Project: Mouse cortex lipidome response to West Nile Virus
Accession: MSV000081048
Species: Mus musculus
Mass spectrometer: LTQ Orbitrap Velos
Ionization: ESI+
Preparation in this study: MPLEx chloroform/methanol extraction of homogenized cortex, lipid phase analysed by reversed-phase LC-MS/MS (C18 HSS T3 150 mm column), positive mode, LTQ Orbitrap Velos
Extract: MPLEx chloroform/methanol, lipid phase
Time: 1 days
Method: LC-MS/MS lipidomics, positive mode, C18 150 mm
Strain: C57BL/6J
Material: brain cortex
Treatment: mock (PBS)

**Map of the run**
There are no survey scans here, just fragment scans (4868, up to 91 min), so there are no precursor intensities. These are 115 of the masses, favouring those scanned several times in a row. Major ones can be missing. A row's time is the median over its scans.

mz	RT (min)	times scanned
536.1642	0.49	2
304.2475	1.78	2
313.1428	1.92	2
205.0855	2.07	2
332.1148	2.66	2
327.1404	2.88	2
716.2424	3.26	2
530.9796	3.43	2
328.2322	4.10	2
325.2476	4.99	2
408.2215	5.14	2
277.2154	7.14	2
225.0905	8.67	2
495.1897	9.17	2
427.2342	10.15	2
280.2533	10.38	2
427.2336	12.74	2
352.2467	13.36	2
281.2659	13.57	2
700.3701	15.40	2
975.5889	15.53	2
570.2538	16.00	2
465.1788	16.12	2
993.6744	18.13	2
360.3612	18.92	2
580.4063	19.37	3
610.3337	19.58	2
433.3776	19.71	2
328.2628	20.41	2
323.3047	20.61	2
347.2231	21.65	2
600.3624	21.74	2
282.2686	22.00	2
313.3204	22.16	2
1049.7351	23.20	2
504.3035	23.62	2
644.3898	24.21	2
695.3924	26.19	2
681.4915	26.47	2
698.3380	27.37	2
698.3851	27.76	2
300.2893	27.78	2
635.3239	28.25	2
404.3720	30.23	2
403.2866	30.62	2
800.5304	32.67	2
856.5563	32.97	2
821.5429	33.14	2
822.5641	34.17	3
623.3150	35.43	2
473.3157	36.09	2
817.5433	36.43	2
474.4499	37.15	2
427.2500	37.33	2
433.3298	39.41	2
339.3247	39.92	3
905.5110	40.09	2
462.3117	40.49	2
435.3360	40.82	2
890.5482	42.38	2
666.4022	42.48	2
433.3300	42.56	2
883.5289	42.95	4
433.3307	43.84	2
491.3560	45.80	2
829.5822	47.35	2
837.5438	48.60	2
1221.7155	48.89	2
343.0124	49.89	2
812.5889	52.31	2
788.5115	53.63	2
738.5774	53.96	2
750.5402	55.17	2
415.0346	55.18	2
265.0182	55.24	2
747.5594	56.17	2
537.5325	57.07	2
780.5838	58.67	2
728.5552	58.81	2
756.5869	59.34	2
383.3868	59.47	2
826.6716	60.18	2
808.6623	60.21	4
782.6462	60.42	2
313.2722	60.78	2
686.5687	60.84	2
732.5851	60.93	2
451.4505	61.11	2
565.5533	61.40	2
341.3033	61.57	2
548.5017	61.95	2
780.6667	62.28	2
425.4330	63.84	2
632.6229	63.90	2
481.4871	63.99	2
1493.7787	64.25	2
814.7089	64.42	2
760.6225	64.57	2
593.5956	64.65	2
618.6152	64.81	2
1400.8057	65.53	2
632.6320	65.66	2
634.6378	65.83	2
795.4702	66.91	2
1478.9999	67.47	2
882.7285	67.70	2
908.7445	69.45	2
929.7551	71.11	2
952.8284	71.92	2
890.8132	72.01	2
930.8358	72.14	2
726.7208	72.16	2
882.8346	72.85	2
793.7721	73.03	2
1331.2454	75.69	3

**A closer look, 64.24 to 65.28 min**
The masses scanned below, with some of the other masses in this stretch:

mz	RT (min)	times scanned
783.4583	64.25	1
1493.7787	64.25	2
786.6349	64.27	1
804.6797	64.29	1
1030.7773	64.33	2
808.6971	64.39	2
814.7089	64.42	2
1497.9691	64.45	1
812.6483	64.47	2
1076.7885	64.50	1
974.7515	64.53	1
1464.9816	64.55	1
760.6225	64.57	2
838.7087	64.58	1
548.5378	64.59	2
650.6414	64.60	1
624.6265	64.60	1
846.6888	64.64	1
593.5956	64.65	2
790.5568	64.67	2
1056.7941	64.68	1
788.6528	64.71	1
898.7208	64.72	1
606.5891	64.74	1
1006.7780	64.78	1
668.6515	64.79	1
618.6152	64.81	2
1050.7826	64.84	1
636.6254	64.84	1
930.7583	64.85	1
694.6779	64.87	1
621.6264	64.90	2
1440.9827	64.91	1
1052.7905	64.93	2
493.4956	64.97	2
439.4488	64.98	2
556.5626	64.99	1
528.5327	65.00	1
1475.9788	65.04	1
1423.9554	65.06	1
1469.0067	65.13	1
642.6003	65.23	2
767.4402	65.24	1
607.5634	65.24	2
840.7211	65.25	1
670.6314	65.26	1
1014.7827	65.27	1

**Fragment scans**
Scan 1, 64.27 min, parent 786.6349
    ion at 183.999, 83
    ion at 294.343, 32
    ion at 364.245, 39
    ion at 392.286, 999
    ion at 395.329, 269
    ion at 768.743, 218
Tentative composition C45H89NO7P+.

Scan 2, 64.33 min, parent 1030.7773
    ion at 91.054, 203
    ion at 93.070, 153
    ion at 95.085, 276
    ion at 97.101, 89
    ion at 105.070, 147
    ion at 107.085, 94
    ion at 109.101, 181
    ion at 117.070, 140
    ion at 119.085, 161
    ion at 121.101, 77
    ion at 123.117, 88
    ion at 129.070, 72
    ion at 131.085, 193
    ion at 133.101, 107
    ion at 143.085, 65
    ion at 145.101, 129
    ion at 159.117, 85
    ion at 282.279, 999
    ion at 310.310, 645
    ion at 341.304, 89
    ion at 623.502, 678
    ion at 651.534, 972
Tentative composition C61H109NO9P+. A better scan would help confirm this. (p = 0.70).
Candidates for C61H108NO9P [M+H]+, with the chance of each:
CCC=CCC=CCC=CCCCCCCCCCC(=O)OCC(COP(=O)(O)OCCNC(=O)CCCCCCCCCCCCCCC)OC(=O)CCCCCCCCCC=CCC=CCC=CCC, p=6%
CCC=CCC=CCC=CCC=CCC=CCC=CCCCCCCCCCCCCCCCCC(=O)OCC(COP(=O)(O)OCCNC(=O)CCCCCCCCCCCCCCC)OC(=O)CCC, p=3%
CCC=CCC=CCC=CCCCCCCCCCC(=O)OC(COC(=O)CCCCCCC=CCC=CCC=CCCCCC)COP(=O)(O)OCCNC(=O)CCCCCCCCCCCCCCC, p=3%
none of these, p=88%
Annotated peaks:
m/z 91.054 C7H7+
m/z 93.070 C7H9+
m/z 95.085 C7H11+
m/z 97.101 C7H13+
m/z 105.070 C8H9+
m/z 107.085 C8H11+
m/z 109.101 C8H13+
m/z 117.070 C9H9+
m/z 119.085 C9H11+
m/z 121.101 C9H13+
m/z 123.117 C9H15+
m/z 129.070 C10H9+
m/z 131.085 C10H11+
m/z 133.101 C10H13+
m/z 143.085 C11H11+
m/z 145.101 C11H13+
m/z 159.117 C12H15+
m/z 282.279 C18H36NO+
m/z 310.310 C20H40NO+
m/z 341.304 C21H41O3+

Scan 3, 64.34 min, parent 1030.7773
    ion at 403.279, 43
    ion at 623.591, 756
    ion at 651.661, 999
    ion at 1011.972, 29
Tentative composition C61H109NO9P+. A better scan would help confirm this. (p = 0.70).
Annotated peaks:
m/z 651.661 C43H87O3+

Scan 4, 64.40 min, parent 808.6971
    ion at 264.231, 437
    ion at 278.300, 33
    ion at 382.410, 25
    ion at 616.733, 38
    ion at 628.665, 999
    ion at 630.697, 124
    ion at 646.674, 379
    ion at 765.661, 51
Composition C49H94NO7+; not identified further. A better scan would help confirm this.

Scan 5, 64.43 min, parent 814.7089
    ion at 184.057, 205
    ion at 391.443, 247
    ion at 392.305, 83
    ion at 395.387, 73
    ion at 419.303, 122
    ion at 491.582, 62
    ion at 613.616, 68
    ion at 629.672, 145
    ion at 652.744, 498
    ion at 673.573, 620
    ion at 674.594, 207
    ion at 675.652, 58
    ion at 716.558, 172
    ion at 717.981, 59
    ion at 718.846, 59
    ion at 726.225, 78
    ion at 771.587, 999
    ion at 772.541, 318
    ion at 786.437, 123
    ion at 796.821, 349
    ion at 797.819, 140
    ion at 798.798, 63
Tentative composition C48H96NO8+. A better scan would help confirm this. Much of the strong signal is not assigned to this ion.

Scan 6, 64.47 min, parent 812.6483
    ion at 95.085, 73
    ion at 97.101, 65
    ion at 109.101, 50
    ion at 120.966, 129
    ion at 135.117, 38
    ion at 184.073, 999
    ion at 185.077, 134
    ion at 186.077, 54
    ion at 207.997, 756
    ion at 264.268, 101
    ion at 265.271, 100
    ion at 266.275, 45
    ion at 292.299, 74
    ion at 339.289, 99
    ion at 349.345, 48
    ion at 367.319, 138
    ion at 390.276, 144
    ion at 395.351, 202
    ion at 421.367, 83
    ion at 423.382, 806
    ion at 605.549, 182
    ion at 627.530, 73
A weak lead: PE O-42:3, C47H90NO7P, [M+H]+. (p = 0.51).
Annotated peaks:
m/z 95.085 C7H11+
m/z 97.101 C7H13+
m/z 109.101 C8H13+
m/z 184.073 C5H15NO4P+
m/z 264.268 C18H34N+
m/z 292.299 C20H38N+
m/z 339.289 C21H39O3+
m/z 349.345 C24H45O+
m/z 367.319 C23H43O3+
m/z 390.276 C20H41NO4P+
m/z 395.351 C25H47O3+
m/z 421.367 C27H49O3+
m/z 423.382 C27H51O3+
m/z 605.549 C39H73O4+

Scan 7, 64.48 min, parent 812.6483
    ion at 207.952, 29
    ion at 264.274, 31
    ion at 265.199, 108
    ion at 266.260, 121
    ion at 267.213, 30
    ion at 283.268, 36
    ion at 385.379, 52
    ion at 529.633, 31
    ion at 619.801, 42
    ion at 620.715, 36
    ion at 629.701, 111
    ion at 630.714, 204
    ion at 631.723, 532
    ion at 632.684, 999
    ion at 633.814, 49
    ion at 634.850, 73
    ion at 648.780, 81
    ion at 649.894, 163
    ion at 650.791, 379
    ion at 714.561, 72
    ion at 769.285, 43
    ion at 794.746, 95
Composition C47H91NO7P+; not identified further. A better scan would help confirm this.

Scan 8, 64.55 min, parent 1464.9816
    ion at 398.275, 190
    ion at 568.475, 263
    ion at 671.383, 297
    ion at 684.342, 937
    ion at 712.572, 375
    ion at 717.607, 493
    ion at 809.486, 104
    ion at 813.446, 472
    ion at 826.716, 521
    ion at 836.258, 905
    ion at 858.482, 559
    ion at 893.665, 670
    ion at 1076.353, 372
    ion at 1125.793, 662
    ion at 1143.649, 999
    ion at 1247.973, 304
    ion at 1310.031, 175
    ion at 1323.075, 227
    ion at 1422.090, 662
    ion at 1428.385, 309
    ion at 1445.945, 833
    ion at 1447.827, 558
Tentative composition C81H144NO17P2+.

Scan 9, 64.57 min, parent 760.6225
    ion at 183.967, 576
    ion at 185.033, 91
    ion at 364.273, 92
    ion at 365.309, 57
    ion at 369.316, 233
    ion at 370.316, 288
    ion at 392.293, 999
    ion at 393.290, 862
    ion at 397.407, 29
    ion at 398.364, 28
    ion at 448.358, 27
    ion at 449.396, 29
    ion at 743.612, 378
Likely formula C43H86NO7P ([M+H]+, ion C43H87NO7P+). A better scan would help confirm this. (p = 0.92).
Annotated peaks:
m/z 369.316 C26H41O+

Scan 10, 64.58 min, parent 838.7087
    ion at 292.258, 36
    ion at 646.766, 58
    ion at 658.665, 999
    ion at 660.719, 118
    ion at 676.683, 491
Composition C50H96NO8+; not identified further. A better scan would help confirm this.

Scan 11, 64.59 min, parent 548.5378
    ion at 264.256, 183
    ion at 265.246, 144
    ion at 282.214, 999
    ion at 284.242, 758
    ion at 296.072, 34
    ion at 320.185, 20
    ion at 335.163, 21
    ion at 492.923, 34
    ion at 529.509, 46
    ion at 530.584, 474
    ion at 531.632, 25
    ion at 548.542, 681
Composition C36H70NO2+; not identified further. A better scan would help confirm this. Much of the strong signal is not assigned to this ion.

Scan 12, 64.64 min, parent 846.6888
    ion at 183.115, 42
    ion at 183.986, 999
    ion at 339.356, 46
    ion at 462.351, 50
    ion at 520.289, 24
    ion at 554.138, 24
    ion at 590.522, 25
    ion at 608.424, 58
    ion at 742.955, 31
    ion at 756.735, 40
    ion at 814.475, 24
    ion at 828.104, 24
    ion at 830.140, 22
Tentative composition C48H97NO8P+. A better scan would help confirm this.

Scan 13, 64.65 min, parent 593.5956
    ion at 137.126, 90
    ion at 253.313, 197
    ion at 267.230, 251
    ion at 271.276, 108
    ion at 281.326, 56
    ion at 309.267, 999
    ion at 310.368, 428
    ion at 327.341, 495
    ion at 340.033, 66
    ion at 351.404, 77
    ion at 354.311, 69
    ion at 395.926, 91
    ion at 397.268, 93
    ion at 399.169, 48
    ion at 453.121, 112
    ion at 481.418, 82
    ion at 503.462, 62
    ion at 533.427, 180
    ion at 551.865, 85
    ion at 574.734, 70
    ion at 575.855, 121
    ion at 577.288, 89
Composition C38H77N2O2+; not identified further. A better scan would help confirm this.

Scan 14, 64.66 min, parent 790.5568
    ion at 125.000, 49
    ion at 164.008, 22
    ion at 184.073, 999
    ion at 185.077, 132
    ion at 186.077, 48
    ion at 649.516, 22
A weak lead: PS 36:1, C42H80NO10P, [M+H]+. This spectrum alone may not be enough to confirm it. (p = 0.59).
Annotated peaks:
m/z 125.000 C2H6O4P+
m/z 184.073 C5H15NO4P+

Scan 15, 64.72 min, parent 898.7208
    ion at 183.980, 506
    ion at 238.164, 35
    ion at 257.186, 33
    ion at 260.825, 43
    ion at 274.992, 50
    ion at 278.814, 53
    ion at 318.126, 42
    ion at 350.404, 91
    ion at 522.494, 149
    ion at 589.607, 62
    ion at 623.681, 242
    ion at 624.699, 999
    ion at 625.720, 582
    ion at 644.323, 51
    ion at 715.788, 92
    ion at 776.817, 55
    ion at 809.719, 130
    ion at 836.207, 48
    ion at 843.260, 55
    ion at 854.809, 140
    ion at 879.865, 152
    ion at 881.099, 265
Tentative composition C52H101NO8P+. A better scan would help confirm this.

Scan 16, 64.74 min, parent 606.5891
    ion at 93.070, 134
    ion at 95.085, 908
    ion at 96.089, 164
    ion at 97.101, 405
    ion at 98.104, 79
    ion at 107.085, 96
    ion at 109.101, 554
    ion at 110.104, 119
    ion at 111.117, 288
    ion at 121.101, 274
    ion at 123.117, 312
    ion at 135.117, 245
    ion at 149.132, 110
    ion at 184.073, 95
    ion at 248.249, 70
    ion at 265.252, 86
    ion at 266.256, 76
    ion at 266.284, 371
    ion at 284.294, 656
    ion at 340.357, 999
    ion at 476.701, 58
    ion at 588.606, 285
Fragments with one fitting formula: 149.132 C11H17+, 135.117 C10H15+, 123.117 C9H15+, 121.101 C9H13+, 111.117 C8H15+, 109.101 C8H13+, 107.085 C8H11+, 97.101 C7H13+, 95.085 C7H11+, 93.070 C7H9+. No confident formula. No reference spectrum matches.

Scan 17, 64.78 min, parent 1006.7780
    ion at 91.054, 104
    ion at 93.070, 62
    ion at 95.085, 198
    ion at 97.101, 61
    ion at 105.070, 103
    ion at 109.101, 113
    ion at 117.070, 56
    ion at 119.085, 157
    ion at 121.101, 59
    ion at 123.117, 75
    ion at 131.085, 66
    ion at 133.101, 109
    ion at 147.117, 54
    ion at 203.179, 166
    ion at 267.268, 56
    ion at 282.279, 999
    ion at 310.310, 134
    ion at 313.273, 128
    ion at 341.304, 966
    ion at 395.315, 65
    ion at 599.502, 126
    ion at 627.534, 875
Tentative composition C59H109NO9P+. (p = 0.68).
Candidates for C59H108NO9P [M+H]+, with the chance of each:
CCCCCC=CCC=CCC=CCC=CCCCC(=O)OC(COC(=O)CCCCCCCCCCCCCCCCC)COP(=O)(O)OCCNC(=O)CCCCCCCCCCCCCCC, p=25%
CCCCCC=CCC=CCC=CCC=CCCCC(=O)OCC(COP(=O)(O)OCCNC(=O)CCCCCCCCCCCCCCC)OC(=O)CCCCCCCCCCCCCCCCC, p=20%
none of these, p=55%
Annotated peaks:
m/z 91.054 C7H7+
m/z 93.070 C7H9+
m/z 95.085 C7H11+
m/z 97.101 C7H13+
m/z 105.070 C8H9+
m/z 109.101 C8H13+
m/z 117.070 C9H9+
m/z 119.085 C9H11+
m/z 121.101 C9H13+
m/z 123.117 C9H15+
m/z 131.085 C10H11+
m/z 133.101 C10H13+
m/z 147.117 C11H15+
m/z 203.179 C15H23+
m/z 267.268 C18H35O+
m/z 282.279 C18H36NO+
m/z 310.310 C20H40NO+
m/z 313.273 C19H37O3+
m/z 341.304 C21H41O3+
m/z 395.315 C24H43O4+
m/z 599.502 C39H67O4+
m/z 627.534 C41H71O4+

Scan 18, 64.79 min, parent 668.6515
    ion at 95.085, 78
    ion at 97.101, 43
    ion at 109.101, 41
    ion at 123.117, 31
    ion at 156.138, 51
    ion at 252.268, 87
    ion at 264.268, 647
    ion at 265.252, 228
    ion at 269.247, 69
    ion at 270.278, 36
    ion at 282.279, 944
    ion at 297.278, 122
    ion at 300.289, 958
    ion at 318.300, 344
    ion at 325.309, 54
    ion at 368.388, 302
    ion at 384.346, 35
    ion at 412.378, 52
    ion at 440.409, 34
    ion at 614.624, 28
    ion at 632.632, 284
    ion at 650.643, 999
Probably Cer 42:0;O3, C42H85NO4, as [M+H]+. (p = 0.71).
Annotated peaks:
m/z 95.085 C7H11+
m/z 97.101 C7H13+
m/z 109.101 C8H13+
m/z 156.138 C9H18NO+
m/z 252.268 C17H34N+
m/z 264.268 C18H34N+
m/z 265.252 C18H33O+
m/z 269.247 C17H33O2+
m/z 282.279 C18H36NO+
m/z 297.278 C19H37O2+
m/z 300.289 C18H38NO2+
m/z 318.300 C18H40NO3+
m/z 325.309 C21H41O2+
m/z 368.388 C24H50NO+
m/z 412.378 C25H50NO3+
m/z 632.632 C42H82NO2+
m/z 650.643 C42H84NO3+

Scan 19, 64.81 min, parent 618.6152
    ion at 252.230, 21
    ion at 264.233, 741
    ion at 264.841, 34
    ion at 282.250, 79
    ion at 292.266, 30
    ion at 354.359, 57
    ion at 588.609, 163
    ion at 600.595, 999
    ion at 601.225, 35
Composition C41H80NO2+; not identified further. A better scan would help confirm this.

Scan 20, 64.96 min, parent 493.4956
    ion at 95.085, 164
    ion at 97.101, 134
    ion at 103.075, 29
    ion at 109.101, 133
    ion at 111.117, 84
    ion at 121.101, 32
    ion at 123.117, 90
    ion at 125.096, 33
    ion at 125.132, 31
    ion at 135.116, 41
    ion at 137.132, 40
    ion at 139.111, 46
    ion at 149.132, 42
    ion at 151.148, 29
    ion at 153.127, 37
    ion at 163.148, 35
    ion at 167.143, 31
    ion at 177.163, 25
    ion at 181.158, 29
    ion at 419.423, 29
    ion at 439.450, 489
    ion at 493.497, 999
Tentative formulas, best first: C33H65O2+ 0.90. If C33H65O2+: fragments: 439.450 C29H59O2+, 419.423 C29H55O+, 181.158 C12H21O+, 177.163 C13H21+, 167.143 C11H19O+, 163.148 C12H19+, 153.127 C10H17O+, 151.148 C11H19+, 149.132 C11H17+, 139.111 C9H15O+, 137.132 C10H17+, 135.116 C10H15+, 125.132 C9H17+, 125.096 C8H13O+, 123.117 C9H15+, 121.101 C9H13+, 111.117 C8H15+, 109.101 C8H13+, 103.075 C5H11O2+, 97.101 C7H13+, 95.085 C7H11+. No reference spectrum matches.

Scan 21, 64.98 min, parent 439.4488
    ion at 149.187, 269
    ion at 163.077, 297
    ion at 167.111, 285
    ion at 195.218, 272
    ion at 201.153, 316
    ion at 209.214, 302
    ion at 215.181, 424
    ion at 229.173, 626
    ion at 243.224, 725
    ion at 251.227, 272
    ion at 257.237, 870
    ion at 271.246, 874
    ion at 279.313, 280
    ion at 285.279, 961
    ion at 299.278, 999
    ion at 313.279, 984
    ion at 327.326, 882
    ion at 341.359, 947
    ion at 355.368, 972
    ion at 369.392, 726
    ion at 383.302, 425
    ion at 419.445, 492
Composition C29H59O2+; not identified further. A better scan would help confirm this. Much of the strong signal is not assigned to this ion.

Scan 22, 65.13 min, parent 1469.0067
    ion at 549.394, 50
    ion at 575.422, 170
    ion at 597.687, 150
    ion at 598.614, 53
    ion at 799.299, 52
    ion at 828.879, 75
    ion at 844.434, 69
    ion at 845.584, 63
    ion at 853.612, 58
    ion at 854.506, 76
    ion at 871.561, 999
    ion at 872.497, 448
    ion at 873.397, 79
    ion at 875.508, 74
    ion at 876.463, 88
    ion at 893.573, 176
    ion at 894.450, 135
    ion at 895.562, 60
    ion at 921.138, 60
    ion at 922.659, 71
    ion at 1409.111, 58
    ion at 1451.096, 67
Tentative composition C81H148NO17P2+. Another ion of the same compound would help confirm this. Much of the strong signal is not assigned to this ion.

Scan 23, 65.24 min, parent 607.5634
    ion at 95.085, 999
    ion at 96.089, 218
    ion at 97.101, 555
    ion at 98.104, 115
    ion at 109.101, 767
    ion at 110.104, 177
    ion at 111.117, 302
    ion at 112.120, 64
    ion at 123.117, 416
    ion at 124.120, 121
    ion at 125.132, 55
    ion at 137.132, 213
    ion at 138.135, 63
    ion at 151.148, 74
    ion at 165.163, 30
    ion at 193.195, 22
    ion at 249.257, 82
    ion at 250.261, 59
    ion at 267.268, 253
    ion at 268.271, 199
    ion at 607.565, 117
Composition C39H75O4+; not identified further. (p = 1.00).
Annotated peaks:
m/z 95.085 C7H11+
m/z 97.101 C7H13+
m/z 109.101 C8H13+
m/z 111.117 C8H15+
m/z 123.117 C9H15+
m/z 125.132 C9H17+
m/z 137.132 C10H17+
m/z 151.148 C11H19+
m/z 249.257 C18H33+
m/z 267.268 C18H35O+
m/z 607.565 C39H75O4+ (precursor)

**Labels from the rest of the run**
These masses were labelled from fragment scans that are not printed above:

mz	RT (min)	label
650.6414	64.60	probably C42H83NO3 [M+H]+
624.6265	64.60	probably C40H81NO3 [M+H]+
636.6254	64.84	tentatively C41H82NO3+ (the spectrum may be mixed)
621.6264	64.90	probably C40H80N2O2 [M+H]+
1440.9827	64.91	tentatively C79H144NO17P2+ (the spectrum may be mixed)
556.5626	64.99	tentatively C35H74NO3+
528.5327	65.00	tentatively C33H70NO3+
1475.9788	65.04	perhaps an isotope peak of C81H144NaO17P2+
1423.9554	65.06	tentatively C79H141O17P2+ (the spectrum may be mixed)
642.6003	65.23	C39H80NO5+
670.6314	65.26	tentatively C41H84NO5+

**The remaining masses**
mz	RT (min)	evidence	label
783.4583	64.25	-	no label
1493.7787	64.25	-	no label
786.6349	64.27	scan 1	tentatively C45H89NO7P+
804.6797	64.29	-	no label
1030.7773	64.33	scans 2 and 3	tentatively C61H109NO9P+
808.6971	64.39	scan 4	probably C49H94NO7+
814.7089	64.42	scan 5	tentatively C48H96NO8+ (the spectrum may be mixed)
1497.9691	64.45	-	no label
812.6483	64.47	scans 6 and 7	tentatively PE O-42:3, C47H90NO7P [M+H]+
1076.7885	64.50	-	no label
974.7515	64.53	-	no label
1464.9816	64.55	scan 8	tentatively C81H144NO17P2+
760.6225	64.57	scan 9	probably C43H86NO7P [M+H]+
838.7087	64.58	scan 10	probably C50H96NO8+
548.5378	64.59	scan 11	probably C36H70NO2+ (the spectrum may be mixed)
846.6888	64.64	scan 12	tentatively C48H97NO8P+
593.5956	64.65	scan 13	probably C38H77N2O2+
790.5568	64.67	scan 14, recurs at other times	tentatively PS 36:1, C42H80NO10P [M+H]+ (perhaps background, or a peak's tail)
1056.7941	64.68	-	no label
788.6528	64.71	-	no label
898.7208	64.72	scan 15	tentatively C52H101NO8P+
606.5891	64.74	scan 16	no label
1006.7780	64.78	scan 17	tentatively C59H109NO9P+
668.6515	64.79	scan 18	likely Cer 42:0;O3, C42H85NO4 [M+H]+
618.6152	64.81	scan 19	probably C41H80NO2+
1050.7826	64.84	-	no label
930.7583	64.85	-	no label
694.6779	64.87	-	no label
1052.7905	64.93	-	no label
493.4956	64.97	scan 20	no label
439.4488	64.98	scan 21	probably C29H59O2+ (the spectrum may be mixed)
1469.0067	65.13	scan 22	tentatively C81H148NO17P2+ (the spectrum may be mixed)
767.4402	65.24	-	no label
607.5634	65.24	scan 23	C39H75O4+
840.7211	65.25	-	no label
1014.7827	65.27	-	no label